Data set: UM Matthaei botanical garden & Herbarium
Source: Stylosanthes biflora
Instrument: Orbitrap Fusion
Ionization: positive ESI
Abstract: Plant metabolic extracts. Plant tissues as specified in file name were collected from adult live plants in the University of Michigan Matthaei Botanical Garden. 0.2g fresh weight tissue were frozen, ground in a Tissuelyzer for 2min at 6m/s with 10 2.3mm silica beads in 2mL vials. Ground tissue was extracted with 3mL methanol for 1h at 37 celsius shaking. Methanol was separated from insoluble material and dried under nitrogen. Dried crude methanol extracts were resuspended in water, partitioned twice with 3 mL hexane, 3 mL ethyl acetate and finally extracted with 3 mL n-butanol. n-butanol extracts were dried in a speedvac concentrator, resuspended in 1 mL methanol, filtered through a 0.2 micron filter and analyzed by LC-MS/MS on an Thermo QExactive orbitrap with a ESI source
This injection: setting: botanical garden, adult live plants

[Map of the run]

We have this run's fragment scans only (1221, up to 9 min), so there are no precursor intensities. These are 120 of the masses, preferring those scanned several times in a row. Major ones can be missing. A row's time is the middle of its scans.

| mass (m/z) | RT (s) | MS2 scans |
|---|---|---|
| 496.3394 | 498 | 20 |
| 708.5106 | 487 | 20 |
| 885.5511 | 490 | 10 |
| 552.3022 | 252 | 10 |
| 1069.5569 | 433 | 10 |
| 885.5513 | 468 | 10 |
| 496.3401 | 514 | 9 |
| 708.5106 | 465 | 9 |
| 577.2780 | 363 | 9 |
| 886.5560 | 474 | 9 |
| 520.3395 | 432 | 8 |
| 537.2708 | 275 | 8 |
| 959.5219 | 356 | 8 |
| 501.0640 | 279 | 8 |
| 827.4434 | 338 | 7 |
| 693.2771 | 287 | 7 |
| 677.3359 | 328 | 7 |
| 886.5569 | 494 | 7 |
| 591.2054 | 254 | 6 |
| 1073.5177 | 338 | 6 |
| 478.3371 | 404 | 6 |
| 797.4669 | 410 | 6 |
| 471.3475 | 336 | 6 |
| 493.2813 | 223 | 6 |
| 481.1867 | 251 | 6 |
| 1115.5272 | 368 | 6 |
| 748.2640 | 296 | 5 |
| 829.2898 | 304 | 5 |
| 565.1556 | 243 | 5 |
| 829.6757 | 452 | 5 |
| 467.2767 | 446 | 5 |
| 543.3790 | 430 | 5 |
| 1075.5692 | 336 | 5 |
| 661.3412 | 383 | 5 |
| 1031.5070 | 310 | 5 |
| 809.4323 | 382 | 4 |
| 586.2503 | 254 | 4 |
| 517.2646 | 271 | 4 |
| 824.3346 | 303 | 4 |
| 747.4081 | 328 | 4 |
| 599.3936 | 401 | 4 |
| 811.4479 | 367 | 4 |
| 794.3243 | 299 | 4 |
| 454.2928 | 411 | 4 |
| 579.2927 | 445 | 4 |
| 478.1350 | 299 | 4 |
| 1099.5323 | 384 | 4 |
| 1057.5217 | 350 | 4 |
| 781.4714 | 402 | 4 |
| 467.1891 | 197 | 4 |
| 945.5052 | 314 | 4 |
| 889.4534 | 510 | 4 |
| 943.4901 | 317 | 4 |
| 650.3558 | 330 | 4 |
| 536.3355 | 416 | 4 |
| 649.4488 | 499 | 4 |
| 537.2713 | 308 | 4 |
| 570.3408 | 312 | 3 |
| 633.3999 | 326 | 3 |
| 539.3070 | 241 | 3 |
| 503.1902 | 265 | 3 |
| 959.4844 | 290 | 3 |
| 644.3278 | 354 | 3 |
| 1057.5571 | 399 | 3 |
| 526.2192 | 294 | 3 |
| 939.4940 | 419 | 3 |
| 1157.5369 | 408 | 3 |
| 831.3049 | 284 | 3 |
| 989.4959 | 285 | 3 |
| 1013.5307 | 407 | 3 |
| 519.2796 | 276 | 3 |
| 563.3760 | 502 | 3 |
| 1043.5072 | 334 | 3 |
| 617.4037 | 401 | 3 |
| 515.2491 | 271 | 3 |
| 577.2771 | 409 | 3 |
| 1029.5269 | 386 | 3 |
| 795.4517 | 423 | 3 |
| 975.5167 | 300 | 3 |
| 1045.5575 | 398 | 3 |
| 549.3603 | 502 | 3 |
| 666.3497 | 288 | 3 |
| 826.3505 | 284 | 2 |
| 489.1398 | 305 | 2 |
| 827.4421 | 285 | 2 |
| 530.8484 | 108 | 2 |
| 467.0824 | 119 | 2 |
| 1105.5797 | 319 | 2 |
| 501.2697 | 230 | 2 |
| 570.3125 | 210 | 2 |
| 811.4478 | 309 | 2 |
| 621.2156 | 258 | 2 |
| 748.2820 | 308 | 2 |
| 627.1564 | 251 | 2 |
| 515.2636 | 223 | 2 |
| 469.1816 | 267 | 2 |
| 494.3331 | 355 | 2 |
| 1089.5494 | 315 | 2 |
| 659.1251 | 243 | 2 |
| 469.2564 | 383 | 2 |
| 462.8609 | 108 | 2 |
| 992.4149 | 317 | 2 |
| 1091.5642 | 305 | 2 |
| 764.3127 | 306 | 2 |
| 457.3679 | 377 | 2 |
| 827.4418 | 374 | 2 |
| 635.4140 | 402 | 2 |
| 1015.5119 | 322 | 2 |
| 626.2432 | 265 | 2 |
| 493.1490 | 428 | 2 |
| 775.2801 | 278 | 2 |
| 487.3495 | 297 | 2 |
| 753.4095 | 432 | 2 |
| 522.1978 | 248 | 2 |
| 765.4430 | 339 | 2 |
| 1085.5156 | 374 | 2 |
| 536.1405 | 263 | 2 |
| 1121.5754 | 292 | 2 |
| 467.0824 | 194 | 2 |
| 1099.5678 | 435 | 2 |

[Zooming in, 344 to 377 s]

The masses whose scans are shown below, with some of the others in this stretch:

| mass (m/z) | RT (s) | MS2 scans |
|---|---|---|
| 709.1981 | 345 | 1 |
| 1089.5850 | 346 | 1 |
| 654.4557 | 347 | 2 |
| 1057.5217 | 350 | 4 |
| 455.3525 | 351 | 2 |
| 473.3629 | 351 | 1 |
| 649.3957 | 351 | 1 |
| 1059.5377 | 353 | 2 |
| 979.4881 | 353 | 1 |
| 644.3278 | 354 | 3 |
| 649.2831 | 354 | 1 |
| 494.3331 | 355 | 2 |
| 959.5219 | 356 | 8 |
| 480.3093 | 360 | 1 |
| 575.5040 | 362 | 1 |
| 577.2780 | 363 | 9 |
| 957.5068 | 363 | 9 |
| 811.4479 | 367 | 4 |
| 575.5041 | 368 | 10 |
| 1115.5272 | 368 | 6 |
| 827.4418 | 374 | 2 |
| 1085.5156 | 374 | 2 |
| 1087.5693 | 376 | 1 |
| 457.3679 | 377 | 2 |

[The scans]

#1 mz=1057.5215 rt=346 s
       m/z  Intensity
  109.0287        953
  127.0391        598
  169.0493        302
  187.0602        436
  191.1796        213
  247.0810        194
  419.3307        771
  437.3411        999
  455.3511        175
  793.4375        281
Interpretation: Ion C52H81O22+, likely [M+H]+ of C52H80O22; structure open. Estimated probability 0.86. Class: Prenol lipids.
Peak formulas, by exact mass: 109.0287 C6H5O2+; 127.0391 C6H7O3+; 169.0493 C8H9O4+; 187.0602 C8H11O5+; 191.1796 C14H23+; 247.0810 C10H15O7+; 419.3307 C30H43O+; 437.3411 C30H45O2+; 455.3511 C30H47O3+; 793.4375 C42H65O14+

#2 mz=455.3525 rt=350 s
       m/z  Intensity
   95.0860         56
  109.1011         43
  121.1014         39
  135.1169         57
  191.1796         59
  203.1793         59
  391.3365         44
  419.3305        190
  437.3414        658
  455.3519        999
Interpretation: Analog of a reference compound (C=C(C)C1CCC2(C)C(CCC3C4(C)CCC(C)(C)C(O)C4CCC32C)C1(C)CCC(=O)O); mass difference -4.0313, -H4. Ion C30H47O3+, neutral C30H46O3. Treat the relationship as a lead only.
Peak formulas, by exact mass: 95.0860 C7H11+; 109.1011 C8H13+; 121.1014 C9H13+; 135.1169 C10H15+; 191.1796 C14H23+; 419.3305 C30H43O+; 437.3414 C30H45O2+; 455.3519 C30H47O3+ precursor

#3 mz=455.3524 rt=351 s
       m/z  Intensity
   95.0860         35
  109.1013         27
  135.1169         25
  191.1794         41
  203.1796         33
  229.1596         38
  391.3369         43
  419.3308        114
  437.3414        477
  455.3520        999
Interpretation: The ion is C30H47O3+. May be an in-source fragment. Estimated probability 1.00.
Peak formulas, by exact mass: 95.0860 C7H11+; 109.1013 C8H13+; 135.1169 C10H15+; 191.1794 C14H23+; 203.1796 C15H23+; 229.1596 C16H21O+; 391.3369 C29H43+; 419.3308 C30H43O+; 437.3414 C30H45O2+; 455.3520 C30H47O3+ precursor

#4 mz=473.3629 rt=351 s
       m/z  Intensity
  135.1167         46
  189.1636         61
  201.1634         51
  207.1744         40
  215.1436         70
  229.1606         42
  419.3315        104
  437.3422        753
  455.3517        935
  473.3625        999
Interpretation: The ion is C30H49O4+. Estimated probability 1.00.
Peak formulas, by exact mass: 135.1167 C10H15+; 189.1636 C14H21+; 201.1634 C15H21+; 207.1744 C14H23O+; 215.1436 C15H19O+; 419.3315 C30H43O+; 437.3422 C30H45O2+; 455.3517 C30H47O3+; 473.3625 C30H49O4+ precursor

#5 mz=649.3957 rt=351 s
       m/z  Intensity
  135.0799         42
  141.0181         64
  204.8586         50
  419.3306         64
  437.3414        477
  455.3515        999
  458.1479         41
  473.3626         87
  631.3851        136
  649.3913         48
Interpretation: Ion C36H57O10+, likely [M+H]+ of C36H56O10; structure open. Estimated probability 0.93.
Peak formulas, by exact mass: 135.0799 C9H11O+; 141.0181 C6H5O4+; 419.3306 C30H43O+; 437.3414 C30H45O2+; 455.3515 C30H47O3+; 473.3626 C30H49O4+; 631.3851 C36H55O9+; 649.3913 C36H57O10+ precursor

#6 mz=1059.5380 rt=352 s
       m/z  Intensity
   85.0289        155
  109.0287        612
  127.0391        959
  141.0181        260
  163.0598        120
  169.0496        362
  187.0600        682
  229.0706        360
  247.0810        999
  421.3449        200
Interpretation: Ion C52H83O22+, likely [M+H]+ of C52H82O22; structure open. Estimated probability 0.86. Class: Prenol lipids.
Peak formulas, by exact mass: 85.0289 C4H5O2+; 109.0287 C6H5O2+; 127.0391 C6H7O3+; 141.0181 C6H5O4+; 163.0598 C6H11O5+; 169.0496 C8H9O4+; 187.0600 C8H11O5+; 229.0706 C10H13O6+; 247.0810 C10H15O7+; 421.3449 C30H45O+

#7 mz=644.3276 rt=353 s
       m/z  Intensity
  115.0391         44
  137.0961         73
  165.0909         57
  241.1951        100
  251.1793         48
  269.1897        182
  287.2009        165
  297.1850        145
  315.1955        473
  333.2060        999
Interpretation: Ion C31H50NO13+, likely [M+NH4]+ of C31H46O13; structure open. Estimated probability 0.99. Class: Prenol lipids.
Peak formulas, by exact mass: 115.0391 C5H7O3+; 137.0961 C9H13O+; 165.0909 C10H13O2+; 241.1951 C18H25+; 251.1793 C19H23+; 269.1897 C19H25O+; 287.2009 C19H27O2+; 297.1850 C20H25O2+; 315.1955 C20H27O3+; 333.2060 C20H29O4+

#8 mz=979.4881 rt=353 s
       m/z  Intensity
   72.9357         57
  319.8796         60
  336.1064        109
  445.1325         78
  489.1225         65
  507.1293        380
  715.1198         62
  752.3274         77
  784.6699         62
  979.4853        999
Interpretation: Ion formula probably C48H76NaO19+. Estimated probability 0.89.
Peak formulas, by exact mass: 336.1064 C13H20O10+•; 752.3274 C37H52O16+•; 979.4853 C48H76NaO19+ precursor
Structure candidates for C48H76O19 [M+Na]+, most likely first: CC1OC(OC2C(OC3CCC4(C)C(CCC5(C)C4CC=C4C6CC(C)(C)CCC6(C(=O)O)CCC45C)C3(C)CO)OC(CO)C(O)C2O)C(O)C(OC2OC(C(=O)O)C(O)C(O)C2O)C1O (in silico), p=0.09; CC1OC(OC2C(OC3C(OC4CCC5(C)C(CCC6(C)C5CC=C5C7CC(C)(C(=O)O)CC(O)C7(C)CCC56C)C4(C)C)OC(C(=O)O)C(O)C3O)OC(CO)C(O)C2O)C(O)C(O)C1O, p=0.09; CC1OC(OC2C(O)C(CO)OC(OC3C(O)C(OC4CCC5(C)C(CCC6(C)C5CC=C5C7CC(C)(C)CCC7(C(=O)O)CCC56C)C4(C)CO)OC(C(=O)O)C3O)C2O)C(O)C(O)C1O, p=0.06; CC1OC(OC2C(OC3C(OC4CCC5(C)C(CCC6(C)C5C(=O)C=C5C7CC(C)(C)CC(O)C7(C)CCC56C)C4(C)CO)OC(C(=O)O)C(O)C3O)OC(CO)C(O)C2O)C(O)C(O)C1O, p=0.04; other, p=0.72

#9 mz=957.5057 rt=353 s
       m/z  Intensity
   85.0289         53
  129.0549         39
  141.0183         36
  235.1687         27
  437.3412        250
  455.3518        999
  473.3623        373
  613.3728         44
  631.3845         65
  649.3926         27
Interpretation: Ion C48H77O19+, likely [M+H]+ of C48H76O19; structure open. Estimated probability 0.93.
Peak formulas, by exact mass: 85.0289 C4H5O2+; 437.3412 C30H45O2+; 455.3518 C30H47O3+; 473.3623 C30H49O4+; 613.3728 C36H53O8+; 631.3845 C36H55O9+
Structure candidates for C48H76O19 [M+H]+, most likely first: CC1OC(OC2C(OC3C(OC4CCC5(C)C(CCC6(C)C5CC=C5C7CC(C)(C)CC(O)C7(C)CC(=O)C56C)C4(C)CO)OC(C(=O)O)C(O)C3O)OC(CO)C(O)C2O)C(O)C(O)C1O, p=0.07; CC1OC(OC2C(OC3C(OC4CCC5(C)C(CCC6(C)C5C(=O)C=C5C7CC(C)(C)CC(O)C7(C)CCC56C)C4(C)CO)OC(C(=O)O)C(O)C3O)OC(CO)C(O)C2O)C(O)C(O)C1O, p=0.04; other, p=0.89

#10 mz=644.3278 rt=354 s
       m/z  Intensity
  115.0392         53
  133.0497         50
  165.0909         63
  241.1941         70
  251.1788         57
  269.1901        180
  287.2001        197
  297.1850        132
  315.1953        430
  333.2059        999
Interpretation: Ion C31H50NO13+, likely [M+NH4]+ of C31H46O13; structure open. Estimated probability 0.99. Class: Prenol lipids.
Peak formulas, by exact mass: 115.0392 C5H7O3+; 133.0497 C5H9O4+; 165.0909 C10H13O2+; 241.1941 C18H25+; 251.1788 C19H23+; 269.1901 C19H25O+; 287.2001 C19H27O2+; 297.1850 C20H25O2+; 315.1953 C20H27O3+; 333.2059 C20H29O4+

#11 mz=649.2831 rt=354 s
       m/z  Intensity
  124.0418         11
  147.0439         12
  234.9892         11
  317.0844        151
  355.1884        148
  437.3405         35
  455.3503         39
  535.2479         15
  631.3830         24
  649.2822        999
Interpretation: Appears at about the same time as scan 7, and the two masses fit one molecule, C31H46O13, as [M+NH4]+ there and [M+Na]+ here. That would make the ion C31H46NaO13+.
Peak formulas, by exact mass: 147.0439 C9H7O2+; 317.0844 C11H18NaO9+; 355.1884 C20H28NaO4+; 649.2822 C31H46NaO13+ precursor
Structure candidates for C31H46O13 [M+Na]+, most likely first: CC1CCC2(C)C(C(=O)OC3OC(COC4OCC(O)(CO)C4O)C(O)C(O)C3O)=CCCC2C1(C)CCC1=CC(=O)OC1, p=0.42; other, p=0.58

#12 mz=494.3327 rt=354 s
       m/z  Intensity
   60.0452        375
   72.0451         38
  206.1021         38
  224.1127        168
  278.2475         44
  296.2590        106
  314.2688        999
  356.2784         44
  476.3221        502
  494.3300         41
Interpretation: Ion C24H48NO9+, likely [M+H]+ of C24H47NO9; structure open. Estimated probability 0.74.
Peak formulas, by exact mass: 60.0452 C2H6NO+; 224.1127 C8H18NO6+; 296.2590 C18H34NO2+; 314.2688 C18H36NO3+; 356.2784 C20H38NO4+; 476.3221 C24H46NO8+; 494.3300 C24H48NO9+ precursor

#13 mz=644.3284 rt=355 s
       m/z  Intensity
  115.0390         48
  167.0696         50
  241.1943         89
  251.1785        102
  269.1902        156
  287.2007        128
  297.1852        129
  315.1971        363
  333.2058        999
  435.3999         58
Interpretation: Ion C31H50NO13+, likely [M+NH4]+ of C31H46O13; structure open. Estimated probability 0.98. Class: Prenol lipids.
Peak formulas, by exact mass: 115.0390 C5H7O3+; 167.0696 C9H11O3+; 241.1943 C18H25+; 251.1785 C19H23+; 269.1902 C19H25O+; 287.2007 C19H27O2+; 297.1852 C20H25O2+; 315.1971 C20H27O3+; 333.2058 C20H29O4+

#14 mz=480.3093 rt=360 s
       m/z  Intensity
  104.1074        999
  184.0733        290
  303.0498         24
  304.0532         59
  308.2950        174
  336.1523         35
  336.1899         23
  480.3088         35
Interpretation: Ion C23H47NO7P+, likely [M+H]+ of C23H46NO7P; structure open. Estimated probability 0.95. Class: Glycerophospholipids.
Peak formulas, by exact mass: 104.1074 C5H14NO+; 184.0733 C5H15NO4P+; 308.2950 C20H38NO+; 480.3088 C23H47NO7P+ precursor

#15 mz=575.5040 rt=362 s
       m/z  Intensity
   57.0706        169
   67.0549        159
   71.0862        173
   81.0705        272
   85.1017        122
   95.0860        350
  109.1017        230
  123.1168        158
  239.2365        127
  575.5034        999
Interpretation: Ion C37H67O4+, likely [M+H-H2O]+ of C37H68O5; structure open. Estimated probability 0.92. Class: Glycerolipids.
Peak formulas, by exact mass: 57.0706 C4H9+; 67.0549 C5H7+; 71.0862 C5H11+; 81.0705 C6H9+; 85.1017 C6H13+; 95.0860 C7H11+; 109.1017 C8H13+; 123.1168 C9H15+; 239.2365 C16H31O+; 575.5034 C37H67O4+ precursor

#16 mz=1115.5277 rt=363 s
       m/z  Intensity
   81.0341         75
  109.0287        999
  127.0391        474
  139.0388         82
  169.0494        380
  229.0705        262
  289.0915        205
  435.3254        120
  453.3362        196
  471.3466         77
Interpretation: The ion is C54H83O24+. Estimated probability 0.97. Class: Prenol lipids.
Peak formulas, by exact mass: 81.0341 C5H5O+; 109.0287 C6H5O2+; 127.0391 C6H7O3+; 139.0388 C7H7O3+; 169.0494 C8H9O4+; 229.0705 C10H13O6+; 289.0915 C12H17O8+; 435.3254 C30H43O2+; 453.3362 C30H45O3+; 471.3466 C30H47O4+

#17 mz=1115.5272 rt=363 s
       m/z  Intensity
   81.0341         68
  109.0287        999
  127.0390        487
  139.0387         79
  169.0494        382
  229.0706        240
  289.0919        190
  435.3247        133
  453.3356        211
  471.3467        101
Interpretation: The ion is C54H83O24+. Estimated probability 0.97. Class: Prenol lipids.
Peak formulas, by exact mass: 81.0341 C5H5O+; 109.0287 C6H5O2+; 127.0390 C6H7O3+; 139.0387 C7H7O3+; 169.0494 C8H9O4+; 229.0706 C10H13O6+; 289.0919 C12H17O8+; 435.3247 C30H43O2+; 453.3356 C30H45O3+; 471.3467 C30H47O4+

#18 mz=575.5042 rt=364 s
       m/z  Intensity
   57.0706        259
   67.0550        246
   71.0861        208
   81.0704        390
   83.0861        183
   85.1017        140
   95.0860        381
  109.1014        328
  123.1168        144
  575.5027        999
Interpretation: Ion C37H67O4+, likely [M+H-H2O]+ of C37H68O5; structure open. Estimated probability 0.91.
Peak formulas, by exact mass: 57.0706 C4H9+; 67.0550 C5H7+; 71.0861 C5H11+; 81.0704 C6H9+; 83.0861 C6H11+; 85.1017 C6H13+; 95.0860 C7H11+; 109.1014 C8H13+; 123.1168 C9H15+; 575.5027 C37H67O4+ precursor

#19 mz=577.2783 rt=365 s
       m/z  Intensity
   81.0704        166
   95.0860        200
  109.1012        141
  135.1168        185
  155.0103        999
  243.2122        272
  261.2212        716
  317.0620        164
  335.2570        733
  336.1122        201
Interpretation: Ion formula probably C27H46O11P+. Estimated probability 0.78.
Peak formulas, by exact mass: 81.0704 C6H9+; 95.0860 C7H11+; 109.1012 C8H13+; 135.1168 C10H15+; 155.0103 C3H8O5P+; 243.2122 C18H27+; 261.2212 C18H29O+; 317.0620 C9H18O10P+; 335.2570 C21H35O3+

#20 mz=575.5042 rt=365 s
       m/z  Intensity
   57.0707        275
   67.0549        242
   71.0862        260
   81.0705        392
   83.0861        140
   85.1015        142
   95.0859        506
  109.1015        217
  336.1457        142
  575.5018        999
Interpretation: Ion C37H67O4+, likely [M+H-H2O]+ of C37H68O5; structure open. Estimated probability 0.92.
Peak formulas, by exact mass: 57.0707 C4H9+; 67.0549 C5H7+; 71.0862 C5H11+; 81.0705 C6H9+; 83.0861 C6H11+; 85.1015 C6H13+; 95.0859 C7H11+; 109.1015 C8H13+; 575.5018 C37H67O4+ precursor

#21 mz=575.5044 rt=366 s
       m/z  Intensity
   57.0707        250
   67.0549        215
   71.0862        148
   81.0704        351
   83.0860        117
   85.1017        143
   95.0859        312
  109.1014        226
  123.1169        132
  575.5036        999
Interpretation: Ion C37H67O4+, likely [M+H-H2O]+ of C37H68O5; structure open. Estimated probability 0.93. Class: Glycerolipids.
Peak formulas, by exact mass: 57.0707 C4H9+; 67.0549 C5H7+; 71.0862 C5H11+; 81.0704 C6H9+; 83.0860 C6H11+; 85.1017 C6H13+; 95.0859 C7H11+; 109.1014 C8H13+; 123.1169 C9H15+; 575.5036 C37H67O4+ precursor

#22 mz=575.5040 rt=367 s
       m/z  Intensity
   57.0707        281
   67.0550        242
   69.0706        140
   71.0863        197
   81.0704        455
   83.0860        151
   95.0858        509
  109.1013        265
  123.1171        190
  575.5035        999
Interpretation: Ion C37H67O4+, likely [M+H-H2O]+ of C37H68O5; structure open. Estimated probability 0.94. Class: Glycerolipids.
Peak formulas, by exact mass: 57.0707 C4H9+; 67.0550 C5H7+; 69.0706 C5H9+; 71.0863 C5H11+; 81.0704 C6H9+; 83.0860 C6H11+; 95.0858 C7H11+; 109.1013 C8H13+; 123.1171 C9H15+; 575.5035 C37H67O4+ precursor

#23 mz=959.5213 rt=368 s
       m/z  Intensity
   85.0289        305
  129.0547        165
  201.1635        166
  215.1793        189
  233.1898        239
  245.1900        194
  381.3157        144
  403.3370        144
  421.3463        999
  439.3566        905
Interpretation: Ion C48H79O19+, likely [M+H]+ of C48H78O19; structure open. Estimated probability 0.97.
Peak formulas, by exact mass: 85.0289 C4H5O2+; 129.0547 C6H9O3+; 201.1635 C15H21+; 215.1793 C16H23+; 233.1898 C16H25O+; 245.1900 C17H25O+; 381.3157 C27H41O+; 403.3370 C30H43+; 421.3463 C30H45O+; 439.3566 C30H47O2+
Structure candidates for C48H78O19 [M+H]+, most likely first: CC1OC(OC2C(OC3C(OC4CCC5(C)C(CCC6(C)C5CC=C5C7CC(C)(CO)CC(O)C7(C)CCC56C)C4(C)CO)OC(C(=O)O)C(O)C3O)OC(CO)C(O)C2O)C(O)C(O)C1O, p=0.20; soyasaponin A3, CC1OC(OC2C(OC3C(OC4CCC5(C)C(CCC6(C)C5CC=C5C7CC(C)(C)C(O)C(O)C7(C)CCC56C)C4(C)CO)OC(C(=O)O)C(O)C3O)OC(CO)C(O)C2O)C(O)C(O)C1O, p=0.10; other, p=0.70

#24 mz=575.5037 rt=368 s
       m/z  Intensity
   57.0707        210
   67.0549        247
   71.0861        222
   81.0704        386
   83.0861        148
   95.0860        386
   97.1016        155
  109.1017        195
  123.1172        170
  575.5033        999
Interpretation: Ion C37H67O4+, likely [M+H-H2O]+ of C37H68O5; structure open. Estimated probability 0.93. Class: Glycerolipids.
Peak formulas, by exact mass: 57.0707 C4H9+; 67.0549 C5H7+; 71.0861 C5H11+; 81.0704 C6H9+; 83.0861 C6H11+; 95.0860 C7H11+; 97.1016 C7H13+; 109.1017 C8H13+; 123.1172 C9H15+; 575.5033 C37H67O4+ precursor

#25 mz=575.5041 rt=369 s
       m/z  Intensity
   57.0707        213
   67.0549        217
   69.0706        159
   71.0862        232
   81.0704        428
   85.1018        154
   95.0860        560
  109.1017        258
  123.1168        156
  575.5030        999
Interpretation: Ion C37H67O4+, likely [M+H-H2O]+ of C37H68O5; structure open. Estimated probability 0.81.
Peak formulas, by exact mass: 57.0707 C4H9+; 67.0549 C5H7+; 69.0706 C5H9+; 71.0862 C5H11+; 81.0704 C6H9+; 85.1018 C6H13+; 95.0860 C7H11+; 109.1017 C8H13+; 123.1168 C9H15+; 575.5030 C37H67O4+ precursor

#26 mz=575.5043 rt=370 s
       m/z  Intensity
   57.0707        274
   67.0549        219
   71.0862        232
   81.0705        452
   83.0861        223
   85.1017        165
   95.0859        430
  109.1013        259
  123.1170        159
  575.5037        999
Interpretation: Ion C37H67O4+, likely [M+H-H2O]+ of C37H68O5; structure open. Estimated probability 0.94. Class: Glycerolipids.
Peak formulas, by exact mass: 57.0707 C4H9+; 67.0549 C5H7+; 71.0862 C5H11+; 81.0705 C6H9+; 83.0861 C6H11+; 85.1017 C6H13+; 95.0859 C7H11+; 109.1013 C8H13+; 123.1170 C9H15+; 575.5037 C37H67O4+ precursor

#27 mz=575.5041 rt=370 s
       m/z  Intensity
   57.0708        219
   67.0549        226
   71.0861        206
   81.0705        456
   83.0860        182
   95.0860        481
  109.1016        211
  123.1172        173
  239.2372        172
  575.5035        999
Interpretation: Ion C37H67O4+, likely [M+H-H2O]+ of C37H68O5; structure open. Estimated probability 0.93. Class: Glycerolipids.
Peak formulas, by exact mass: 57.0708 C4H9+; 67.0549 C5H7+; 71.0861 C5H11+; 81.0705 C6H9+; 83.0860 C6H11+; 95.0860 C7H11+; 109.1016 C8H13+; 123.1172 C9H15+; 239.2372 C16H31O+; 575.5035 C37H67O4+ precursor

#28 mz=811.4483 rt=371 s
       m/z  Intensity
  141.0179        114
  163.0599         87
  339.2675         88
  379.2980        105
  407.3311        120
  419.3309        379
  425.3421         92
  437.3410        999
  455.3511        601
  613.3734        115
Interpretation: Ion C42H67O15+, likely [M+H]+ of C42H66O15; structure open. Estimated probability 0.94.
Peak formulas, by exact mass: 141.0179 C6H5O4+; 163.0599 C6H11O5+; 339.2675 C24H35O+; 379.2980 C27H39O+; 407.3311 C29H43O+; 419.3309 C30H43O+; 425.3421 C29H45O2+; 437.3410 C30H45O2+; 455.3511 C30H47O3+; 613.3734 C36H53O8+

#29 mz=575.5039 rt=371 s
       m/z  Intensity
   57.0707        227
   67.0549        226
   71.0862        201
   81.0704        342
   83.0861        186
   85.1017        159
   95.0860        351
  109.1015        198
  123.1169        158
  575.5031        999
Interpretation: Ion C37H67O4+, likely [M+H-H2O]+ of C37H68O5; structure open. Estimated probability 0.94. Class: Glycerolipids.
Peak formulas, by exact mass: 57.0707 C4H9+; 67.0549 C5H7+; 71.0862 C5H11+; 81.0704 C6H9+; 83.0861 C6H11+; 85.1017 C6H13+; 95.0860 C7H11+; 109.1015 C8H13+; 123.1169 C9H15+; 575.5031 C37H67O4+ precursor

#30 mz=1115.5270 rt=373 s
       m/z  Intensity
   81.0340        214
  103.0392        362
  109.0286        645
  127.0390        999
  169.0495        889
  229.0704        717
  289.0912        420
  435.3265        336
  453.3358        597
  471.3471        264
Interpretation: Ion C54H83O24+, likely [M+H]+ of C54H82O24; structure open. Estimated probability 0.86.
Peak formulas, by exact mass: 81.0340 C5H5O+; 103.0392 C4H7O3+; 109.0286 C6H5O2+; 127.0390 C6H7O3+; 169.0495 C8H9O4+; 229.0704 C10H13O6+; 289.0912 C12H17O8+; 435.3265 C30H43O2+; 453.3358 C30H45O3+; 471.3471 C30H47O4+

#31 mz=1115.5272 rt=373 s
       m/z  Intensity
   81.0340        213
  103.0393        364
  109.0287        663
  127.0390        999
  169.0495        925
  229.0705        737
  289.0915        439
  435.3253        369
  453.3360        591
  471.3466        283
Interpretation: Ion C54H83O24+, likely [M+H]+ of C54H82O24; structure open. Estimated probability 0.86. Class: Prenol lipids.
Peak formulas, by exact mass: 81.0340 C5H5O+; 103.0393 C4H7O3+; 109.0287 C6H5O2+; 127.0390 C6H7O3+; 169.0495 C8H9O4+; 229.0705 C10H13O6+; 289.0915 C12H17O8+; 435.3253 C30H43O2+; 453.3360 C30H45O3+; 471.3466 C30H47O4+

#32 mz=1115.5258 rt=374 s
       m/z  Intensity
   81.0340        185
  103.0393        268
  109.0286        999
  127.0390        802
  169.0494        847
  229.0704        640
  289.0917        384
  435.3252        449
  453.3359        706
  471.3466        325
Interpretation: Ion C54H83O24+, likely [M+H]+ of C54H82O24; structure open. Estimated probability 0.86. Class: Prenol lipids.
Peak formulas, by exact mass: 81.0340 C5H5O+; 103.0393 C4H7O3+; 109.0286 C6H5O2+; 127.0390 C6H7O3+; 169.0494 C8H9O4+; 229.0704 C10H13O6+; 289.0917 C12H17O8+; 435.3252 C30H43O2+; 453.3359 C30H45O3+; 471.3466 C30H47O4+

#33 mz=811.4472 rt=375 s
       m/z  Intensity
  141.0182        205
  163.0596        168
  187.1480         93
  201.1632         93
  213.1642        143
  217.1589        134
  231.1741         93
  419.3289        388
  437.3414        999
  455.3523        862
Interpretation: Ion C42H67O15+, likely [M+H]+ of C42H66O15; structure open. Estimated probability 0.78.
Peak formulas, by exact mass: 141.0182 C6H5O4+; 163.0596 C6H11O5+; 187.1480 C14H19+; 201.1632 C15H21+; 213.1642 C16H21+; 217.1589 C15H21O+; 231.1741 C16H23O+; 437.3414 C30H45O2+; 455.3523 C30H47O3+
Structure candidates for C42H66O15 [M+H]+, most likely first: Azukisaponin III, CC1(C(=O)O)CCC2(C)CCC3(C)C(=CCC4C5(C)CCC(OC6OC(C(=O)O)C(O)C(O)C6OC6OC(CO)C(O)C(O)C6O)C(C)(CO)C5CCC43C)C2C1, p=0.12; other, p=0.88

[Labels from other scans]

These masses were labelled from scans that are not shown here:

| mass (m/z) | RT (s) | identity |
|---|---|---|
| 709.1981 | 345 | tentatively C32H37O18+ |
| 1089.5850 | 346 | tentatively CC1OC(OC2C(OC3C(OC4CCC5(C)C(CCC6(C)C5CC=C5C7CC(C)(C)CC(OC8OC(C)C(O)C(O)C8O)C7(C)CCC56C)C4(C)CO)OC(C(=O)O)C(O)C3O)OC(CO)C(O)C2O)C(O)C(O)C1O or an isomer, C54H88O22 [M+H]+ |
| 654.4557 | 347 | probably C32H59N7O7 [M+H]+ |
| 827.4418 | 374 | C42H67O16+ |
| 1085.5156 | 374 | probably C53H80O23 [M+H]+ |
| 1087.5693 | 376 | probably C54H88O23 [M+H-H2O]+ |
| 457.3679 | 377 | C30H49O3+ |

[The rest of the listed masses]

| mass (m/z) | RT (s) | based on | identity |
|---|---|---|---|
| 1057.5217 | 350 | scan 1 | probably C52H80O22 [M+H]+ |
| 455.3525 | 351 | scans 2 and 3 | C30H47O3+ |
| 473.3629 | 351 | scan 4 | C30H49O4+ |
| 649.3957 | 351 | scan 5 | probably C36H56O10 [M+H]+ |
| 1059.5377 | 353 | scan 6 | probably C52H82O22 [M+H]+ |
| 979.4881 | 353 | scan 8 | tentatively C48H76NaO19+ |
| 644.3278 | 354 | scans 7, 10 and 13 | probably C31H46O13 [M+NH4]+ |
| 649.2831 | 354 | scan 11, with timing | probably [M+Na]+ of the molecule that gives 644.3278 (C31H46O13) |
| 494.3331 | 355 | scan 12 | probably C24H47NO9 [M+H]+ |
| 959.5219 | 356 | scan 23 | probably C48H78O19 [M+H]+ |
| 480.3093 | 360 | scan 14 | probably C23H46NO7P [M+H]+ |
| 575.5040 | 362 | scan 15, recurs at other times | probably C37H68O5 [M+H-H2O]+ (perhaps background, or a peak's tail) |
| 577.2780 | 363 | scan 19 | tentatively C27H46O11P+ |
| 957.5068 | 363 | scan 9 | probably C48H76O19 [M+H]+ |
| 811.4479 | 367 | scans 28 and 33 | probably C42H66O15 [M+H]+ |
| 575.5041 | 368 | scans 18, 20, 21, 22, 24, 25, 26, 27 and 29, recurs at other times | probably C37H68O5 [M+H-H2O]+ (perhaps background, or a peak's tail) |
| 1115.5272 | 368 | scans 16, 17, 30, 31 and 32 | probably C54H82O24 [M+H]+ |

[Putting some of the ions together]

- At 354 s, 2 masses probably come from one molecule, C31H46O13: 644.3278 [M+NH4]+ and 649.2831 [M+Na]+.